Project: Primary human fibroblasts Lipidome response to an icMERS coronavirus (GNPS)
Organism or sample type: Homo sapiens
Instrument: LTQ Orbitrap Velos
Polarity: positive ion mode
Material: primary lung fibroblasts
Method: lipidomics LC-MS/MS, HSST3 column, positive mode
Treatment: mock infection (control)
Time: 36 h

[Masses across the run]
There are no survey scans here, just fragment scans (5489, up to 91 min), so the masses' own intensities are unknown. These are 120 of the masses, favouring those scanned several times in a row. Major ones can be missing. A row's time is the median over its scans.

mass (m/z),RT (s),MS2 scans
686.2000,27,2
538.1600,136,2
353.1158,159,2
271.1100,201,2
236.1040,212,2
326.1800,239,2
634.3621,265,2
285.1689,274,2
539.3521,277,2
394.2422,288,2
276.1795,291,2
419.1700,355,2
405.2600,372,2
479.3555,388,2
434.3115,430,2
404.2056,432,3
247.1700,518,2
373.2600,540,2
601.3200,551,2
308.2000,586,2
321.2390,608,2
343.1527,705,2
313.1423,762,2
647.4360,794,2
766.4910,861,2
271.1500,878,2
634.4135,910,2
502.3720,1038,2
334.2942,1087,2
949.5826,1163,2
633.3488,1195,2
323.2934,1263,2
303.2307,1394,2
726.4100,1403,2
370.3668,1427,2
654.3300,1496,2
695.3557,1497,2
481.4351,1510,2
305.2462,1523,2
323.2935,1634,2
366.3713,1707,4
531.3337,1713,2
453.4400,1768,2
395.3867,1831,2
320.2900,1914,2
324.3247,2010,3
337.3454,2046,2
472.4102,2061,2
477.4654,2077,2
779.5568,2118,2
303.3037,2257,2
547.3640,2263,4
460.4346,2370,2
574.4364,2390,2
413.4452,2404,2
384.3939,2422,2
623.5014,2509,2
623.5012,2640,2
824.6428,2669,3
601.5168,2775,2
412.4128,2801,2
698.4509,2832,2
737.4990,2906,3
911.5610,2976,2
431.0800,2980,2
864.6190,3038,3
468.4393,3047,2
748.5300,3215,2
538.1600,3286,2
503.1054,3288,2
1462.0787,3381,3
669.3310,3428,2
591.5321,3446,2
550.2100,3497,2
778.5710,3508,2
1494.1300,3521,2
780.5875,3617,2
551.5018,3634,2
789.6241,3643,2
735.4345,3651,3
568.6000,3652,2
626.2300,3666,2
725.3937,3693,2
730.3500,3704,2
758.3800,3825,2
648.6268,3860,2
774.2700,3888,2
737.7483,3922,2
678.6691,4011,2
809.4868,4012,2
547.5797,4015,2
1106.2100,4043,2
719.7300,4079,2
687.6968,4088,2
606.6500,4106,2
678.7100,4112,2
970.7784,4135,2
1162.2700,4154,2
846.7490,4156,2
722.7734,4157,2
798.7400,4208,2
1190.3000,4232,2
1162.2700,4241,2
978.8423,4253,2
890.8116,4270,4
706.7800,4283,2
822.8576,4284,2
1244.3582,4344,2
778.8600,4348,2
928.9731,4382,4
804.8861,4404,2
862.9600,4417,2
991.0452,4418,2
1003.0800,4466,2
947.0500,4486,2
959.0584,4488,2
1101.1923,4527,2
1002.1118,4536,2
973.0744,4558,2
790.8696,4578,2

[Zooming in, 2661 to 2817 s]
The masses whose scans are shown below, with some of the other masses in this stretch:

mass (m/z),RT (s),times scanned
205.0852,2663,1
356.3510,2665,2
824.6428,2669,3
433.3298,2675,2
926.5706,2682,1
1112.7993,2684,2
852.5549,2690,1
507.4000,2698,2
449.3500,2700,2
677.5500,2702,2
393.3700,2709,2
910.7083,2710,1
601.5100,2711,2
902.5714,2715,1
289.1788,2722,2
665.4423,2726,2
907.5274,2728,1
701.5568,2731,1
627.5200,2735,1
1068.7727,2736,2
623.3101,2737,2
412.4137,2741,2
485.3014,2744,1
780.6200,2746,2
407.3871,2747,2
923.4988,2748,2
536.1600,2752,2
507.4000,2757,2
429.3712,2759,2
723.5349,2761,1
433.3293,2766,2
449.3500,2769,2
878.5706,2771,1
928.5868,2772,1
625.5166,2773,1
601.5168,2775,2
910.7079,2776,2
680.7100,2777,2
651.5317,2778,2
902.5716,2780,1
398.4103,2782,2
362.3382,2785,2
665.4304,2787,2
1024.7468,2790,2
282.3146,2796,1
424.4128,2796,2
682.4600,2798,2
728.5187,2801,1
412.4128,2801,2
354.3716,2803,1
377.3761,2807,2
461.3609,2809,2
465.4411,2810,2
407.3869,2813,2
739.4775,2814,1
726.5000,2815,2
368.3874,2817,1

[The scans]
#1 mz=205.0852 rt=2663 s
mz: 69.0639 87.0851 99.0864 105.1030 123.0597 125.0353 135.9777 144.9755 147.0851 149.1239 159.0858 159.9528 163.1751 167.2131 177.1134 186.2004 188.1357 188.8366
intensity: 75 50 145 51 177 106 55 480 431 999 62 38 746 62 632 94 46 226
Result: Best ion formula, uncertain: C12H13O3+. This scan alone may not settle the call. Some main peaks are unassigned, so the spectrum may be mixed.

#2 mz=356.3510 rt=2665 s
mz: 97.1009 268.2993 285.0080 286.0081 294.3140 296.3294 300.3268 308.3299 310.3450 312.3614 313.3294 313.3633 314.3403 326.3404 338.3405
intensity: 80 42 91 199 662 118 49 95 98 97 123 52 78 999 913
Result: Assigned product ions: 338.3405 C22H44NO+, 326.3404 C21H44NO+. Ion C22H46NO2+, likely [M+H]+ of C22H45NO2; structure open. (p = 0.95)

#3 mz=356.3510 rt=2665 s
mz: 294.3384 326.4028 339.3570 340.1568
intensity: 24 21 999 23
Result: Composition C22H46NO2+; not identified further. Some main peaks are unassigned, so the spectrum may be mixed.

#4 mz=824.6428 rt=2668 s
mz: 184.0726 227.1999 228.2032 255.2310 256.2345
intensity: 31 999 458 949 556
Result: Ion C44H90NO12+, likely [M+NH4]+ of C44H86O12; structure open. (p = 0.76).
Structure candidates for C44H86O12 [M+NH4]+, most likely first: CCCCCCCCCCCCCC(=O)OCCOCCOCCOCCOCCOCCOCCOCCOCCOC(=O)CCCCCCCCCCC (in silico) (0.23); none of these (0.77)

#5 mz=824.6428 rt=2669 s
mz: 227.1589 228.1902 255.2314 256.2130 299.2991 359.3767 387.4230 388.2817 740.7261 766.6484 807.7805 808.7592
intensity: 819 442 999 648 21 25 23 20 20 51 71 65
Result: Best ion formula, uncertain: C44H90NO12+. This scan alone may not settle the call. Some main peaks are unassigned, so the spectrum may be mixed.

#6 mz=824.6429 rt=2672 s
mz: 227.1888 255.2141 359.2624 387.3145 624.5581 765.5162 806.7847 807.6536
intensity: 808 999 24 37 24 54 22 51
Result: Composition C44H90NO12+; not identified further. This scan alone may not settle the call. Some main peaks are unassigned, so the spectrum may be mixed.

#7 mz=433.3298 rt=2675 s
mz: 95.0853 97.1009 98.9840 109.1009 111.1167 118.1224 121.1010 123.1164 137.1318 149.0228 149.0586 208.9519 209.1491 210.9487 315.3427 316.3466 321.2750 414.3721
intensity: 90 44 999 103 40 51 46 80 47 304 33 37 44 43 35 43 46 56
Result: Best ion formula, uncertain: C27H45O4+. This scan alone may not settle the call.

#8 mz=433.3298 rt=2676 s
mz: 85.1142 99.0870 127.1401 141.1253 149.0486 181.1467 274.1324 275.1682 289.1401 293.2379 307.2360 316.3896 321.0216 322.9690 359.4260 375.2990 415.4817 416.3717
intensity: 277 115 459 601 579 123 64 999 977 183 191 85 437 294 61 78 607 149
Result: Best ion formula, uncertain: C27H45O4+. Some main peaks are unassigned, so the spectrum may be mixed.

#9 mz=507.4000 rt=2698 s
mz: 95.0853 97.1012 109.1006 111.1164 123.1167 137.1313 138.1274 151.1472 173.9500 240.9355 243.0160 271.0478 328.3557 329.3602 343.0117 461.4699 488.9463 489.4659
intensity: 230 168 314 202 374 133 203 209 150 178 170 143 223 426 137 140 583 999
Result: Small ions: 151.1472 C11H19+, 138.1274 C9H16N+, 123.1167 C9H15+, 109.1006 C8H13+, 95.0853 C7H11+.

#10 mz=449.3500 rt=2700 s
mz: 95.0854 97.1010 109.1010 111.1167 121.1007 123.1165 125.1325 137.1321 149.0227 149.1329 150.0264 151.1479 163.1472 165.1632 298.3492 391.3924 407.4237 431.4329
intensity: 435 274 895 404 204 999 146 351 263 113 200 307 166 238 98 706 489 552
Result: Small ions: 137.1321 C10H17+, 123.1165 C9H15+, 111.1167 C8H15+, 109.1010 C8H13+, 95.0854 C7H11+.

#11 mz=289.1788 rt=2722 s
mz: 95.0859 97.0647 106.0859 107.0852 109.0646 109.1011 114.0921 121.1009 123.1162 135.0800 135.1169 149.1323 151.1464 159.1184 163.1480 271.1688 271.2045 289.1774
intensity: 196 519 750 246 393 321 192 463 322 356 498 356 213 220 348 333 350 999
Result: Composition C18H25O3+; not identified further. This scan alone may not settle the call. (p = 0.94).
Structure candidates for C18H24O3 [M+H]+, most likely first: CC12CCC3C(CCC4=CC(=O)CCC43C)C1COC2=O (0.24); CC12CCC3C(CCC4=CC(=O)CC43C)C1CCC(=O)O2 (0.04); none of these (0.72)

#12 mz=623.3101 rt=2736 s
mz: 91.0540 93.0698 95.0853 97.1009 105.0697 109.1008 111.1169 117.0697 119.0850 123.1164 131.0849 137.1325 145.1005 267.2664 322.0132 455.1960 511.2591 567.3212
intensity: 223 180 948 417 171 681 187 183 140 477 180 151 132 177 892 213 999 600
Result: Small ions: 123.1164 C9H15+, 109.1008 C8H13+, 97.1009 C7H13+, 95.0853 C7H11+, 91.0540 C7H7+. Often a marker: 91.0540 (benzyl or tropylium); isomers are possible.

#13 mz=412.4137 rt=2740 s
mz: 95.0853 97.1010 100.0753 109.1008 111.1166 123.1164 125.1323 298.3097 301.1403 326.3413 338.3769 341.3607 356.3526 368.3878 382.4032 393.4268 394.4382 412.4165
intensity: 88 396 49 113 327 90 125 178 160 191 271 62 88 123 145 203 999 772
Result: Best ion formula, uncertain: C26H54NO2+. This scan alone may not settle the call. (p = 0.73)

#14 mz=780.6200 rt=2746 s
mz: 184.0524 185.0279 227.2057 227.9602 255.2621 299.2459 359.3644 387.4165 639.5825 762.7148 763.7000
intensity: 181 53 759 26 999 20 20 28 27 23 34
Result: Composition C42H86NO11+; not identified further. This scan alone may not settle the call. Some main peaks are unassigned, so the spectrum may be mixed.

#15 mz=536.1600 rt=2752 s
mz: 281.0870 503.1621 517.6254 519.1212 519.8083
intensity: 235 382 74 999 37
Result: Likely siloxane background ion. This scan alone may not settle the call. (p = 0.93)

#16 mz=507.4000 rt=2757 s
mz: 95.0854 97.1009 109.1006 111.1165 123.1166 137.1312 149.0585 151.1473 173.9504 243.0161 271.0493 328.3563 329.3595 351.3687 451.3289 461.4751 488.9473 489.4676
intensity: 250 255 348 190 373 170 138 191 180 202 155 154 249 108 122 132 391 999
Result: Small ions: 151.1473 C11H19+, 123.1166 C9H15+, 109.1006 C8H13+, 97.1009 C7H13+, 95.0854 C7H11+.

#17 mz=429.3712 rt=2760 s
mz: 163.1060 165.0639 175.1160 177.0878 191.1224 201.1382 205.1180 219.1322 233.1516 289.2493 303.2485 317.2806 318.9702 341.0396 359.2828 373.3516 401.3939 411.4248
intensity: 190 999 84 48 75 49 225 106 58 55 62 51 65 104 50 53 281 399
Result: Best ion formula, uncertain: C29H49O2+. Some main peaks are unassigned, so the spectrum may be mixed.

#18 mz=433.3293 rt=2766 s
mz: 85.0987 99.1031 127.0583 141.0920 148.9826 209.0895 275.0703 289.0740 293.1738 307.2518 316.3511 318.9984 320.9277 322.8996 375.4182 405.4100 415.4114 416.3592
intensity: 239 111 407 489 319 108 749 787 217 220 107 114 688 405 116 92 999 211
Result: Best ion formula, uncertain: C27H45O4+. Some main peaks are unassigned, so the spectrum may be mixed.

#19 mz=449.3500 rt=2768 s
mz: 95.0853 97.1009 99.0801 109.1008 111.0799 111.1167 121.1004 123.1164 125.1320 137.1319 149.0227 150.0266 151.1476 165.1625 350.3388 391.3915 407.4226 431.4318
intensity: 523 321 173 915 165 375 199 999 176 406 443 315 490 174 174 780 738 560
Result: Small ions: 151.1476 C11H19+, 137.1319 C10H17+, 123.1164 C9H15+, 109.1008 C8H13+, 95.0853 C7H11+.

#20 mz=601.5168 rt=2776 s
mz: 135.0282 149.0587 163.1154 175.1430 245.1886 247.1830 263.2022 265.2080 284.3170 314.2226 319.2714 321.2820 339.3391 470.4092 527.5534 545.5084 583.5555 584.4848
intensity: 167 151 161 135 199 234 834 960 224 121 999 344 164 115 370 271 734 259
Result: Best ion formula, uncertain: C39H69O4+. This scan alone may not settle the call.

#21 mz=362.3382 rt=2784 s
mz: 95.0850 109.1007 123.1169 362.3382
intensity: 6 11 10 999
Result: Best ion formula, uncertain: C24H44NO+. (p = 0.54)

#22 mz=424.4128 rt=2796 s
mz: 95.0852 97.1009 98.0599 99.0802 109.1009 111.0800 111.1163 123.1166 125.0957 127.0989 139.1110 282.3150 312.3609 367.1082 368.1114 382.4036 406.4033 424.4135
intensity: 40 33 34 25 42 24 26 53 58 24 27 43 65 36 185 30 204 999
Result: Best ion formula, uncertain: C27H54NO2+. Another ion of the same compound would help confirm this. (p = 0.71)

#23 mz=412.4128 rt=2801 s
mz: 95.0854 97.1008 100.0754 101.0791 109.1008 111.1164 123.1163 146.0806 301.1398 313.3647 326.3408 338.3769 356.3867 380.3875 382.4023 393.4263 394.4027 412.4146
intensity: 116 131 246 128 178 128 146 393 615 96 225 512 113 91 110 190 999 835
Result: Best ion formula, uncertain: C26H54NO2+. This scan alone may not settle the call. (p = 0.78)

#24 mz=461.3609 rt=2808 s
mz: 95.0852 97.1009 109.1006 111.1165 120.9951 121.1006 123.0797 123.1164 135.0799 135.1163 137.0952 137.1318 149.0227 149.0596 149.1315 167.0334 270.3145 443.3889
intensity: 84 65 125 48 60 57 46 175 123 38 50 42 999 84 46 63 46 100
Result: Ion C29H49O4+, likely [M+H]+ of C29H48O4; structure open. (p = 0.85). Likely class: Benzene and substituted derivatives.
Structure candidates for C29H48O4 [M+H]+, most likely first: 1-O-decyl 2-O-undecyl benzene-1,2-dicarboxylate, CCCCCCCCCCCOC(=O)c1ccccc1C(=O)OCCCCCCCCCC (0.19); 2-henicosoxycarbonylbenzoic acid, CCCCCCCCCCCCCCCCCCCCCOC(=O)c1ccccc1C(=O)O (0.07); 1-O-decyl 2-O-(9-methyldecyl) benzene-1,2-dicarboxylate, CCCCCCCCCCOC(=O)c1ccccc1C(=O)OCCCCCCCCC(C)C (0.03); none of these (0.71)

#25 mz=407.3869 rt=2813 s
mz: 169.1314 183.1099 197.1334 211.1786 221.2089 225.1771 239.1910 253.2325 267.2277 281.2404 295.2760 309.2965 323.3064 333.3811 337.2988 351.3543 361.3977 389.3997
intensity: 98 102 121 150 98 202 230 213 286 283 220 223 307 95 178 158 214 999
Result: Composition C27H51O2+; not identified further. This scan alone may not settle the call. Some main peaks are unassigned, so the spectrum may be mixed.

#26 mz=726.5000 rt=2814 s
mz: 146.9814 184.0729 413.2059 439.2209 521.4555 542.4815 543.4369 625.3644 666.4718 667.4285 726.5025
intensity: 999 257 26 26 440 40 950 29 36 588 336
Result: Ion C38H74NNaO8P+, likely [M+Na]+ of C38H74NO8P; structure open. (p = 0.87) Likely class: Glycerophospholipids.

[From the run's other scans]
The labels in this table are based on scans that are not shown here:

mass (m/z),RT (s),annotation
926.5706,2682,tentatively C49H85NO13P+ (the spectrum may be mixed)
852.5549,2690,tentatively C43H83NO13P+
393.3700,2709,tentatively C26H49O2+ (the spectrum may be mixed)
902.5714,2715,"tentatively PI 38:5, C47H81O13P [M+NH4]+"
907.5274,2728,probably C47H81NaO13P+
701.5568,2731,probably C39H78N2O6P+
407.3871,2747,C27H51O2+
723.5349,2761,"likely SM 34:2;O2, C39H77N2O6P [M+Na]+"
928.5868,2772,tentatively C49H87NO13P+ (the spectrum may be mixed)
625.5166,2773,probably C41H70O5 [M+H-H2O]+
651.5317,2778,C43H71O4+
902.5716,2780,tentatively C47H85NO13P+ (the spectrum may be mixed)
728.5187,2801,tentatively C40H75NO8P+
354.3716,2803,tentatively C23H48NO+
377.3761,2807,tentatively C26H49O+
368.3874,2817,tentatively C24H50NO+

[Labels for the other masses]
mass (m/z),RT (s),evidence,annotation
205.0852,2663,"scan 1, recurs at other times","tentatively C12H13O3+ (the spectrum may be mixed) (perhaps background, or a peak's tail)"
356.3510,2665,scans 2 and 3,probably C22H45NO2 [M+H]+
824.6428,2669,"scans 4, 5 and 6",probably C44H86O12 [M+NH4]+
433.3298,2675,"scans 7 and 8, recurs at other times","tentatively C27H45O4+ (perhaps background, or a peak's tail)"
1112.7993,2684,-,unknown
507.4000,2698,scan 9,unknown
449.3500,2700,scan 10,unknown
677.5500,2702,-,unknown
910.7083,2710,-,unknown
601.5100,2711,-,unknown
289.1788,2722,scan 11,probably C18H25O3+
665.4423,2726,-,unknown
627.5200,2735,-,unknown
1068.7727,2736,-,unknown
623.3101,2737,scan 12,unknown
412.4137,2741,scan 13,tentatively C26H54NO2+
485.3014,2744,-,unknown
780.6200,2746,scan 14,probably C42H86NO11+ (the spectrum may be mixed)
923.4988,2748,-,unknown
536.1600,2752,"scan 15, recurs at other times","probably a siloxane background ion (perhaps background, or a peak's tail)"
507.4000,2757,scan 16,unknown
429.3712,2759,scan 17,tentatively C29H49O2+ (the spectrum may be mixed)
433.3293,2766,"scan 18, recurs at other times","tentatively C27H45O4+ (the spectrum may be mixed) (perhaps background, or a peak's tail)"
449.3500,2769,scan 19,unknown
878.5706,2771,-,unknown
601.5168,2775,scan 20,tentatively C39H69O4+
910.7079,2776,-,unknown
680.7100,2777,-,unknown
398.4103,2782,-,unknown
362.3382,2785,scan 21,tentatively C24H44NO+
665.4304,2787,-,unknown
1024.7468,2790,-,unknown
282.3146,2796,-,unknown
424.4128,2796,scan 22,tentatively C27H54NO2+
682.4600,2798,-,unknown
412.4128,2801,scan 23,tentatively C26H54NO2+
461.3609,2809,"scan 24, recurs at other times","probably C29H48O4 [M+H]+ (perhaps background, or a peak's tail)"
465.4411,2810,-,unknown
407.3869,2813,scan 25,probably C27H51O2+ (the spectrum may be mixed)
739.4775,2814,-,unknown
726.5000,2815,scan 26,probably C38H74NO8P [M+Na]+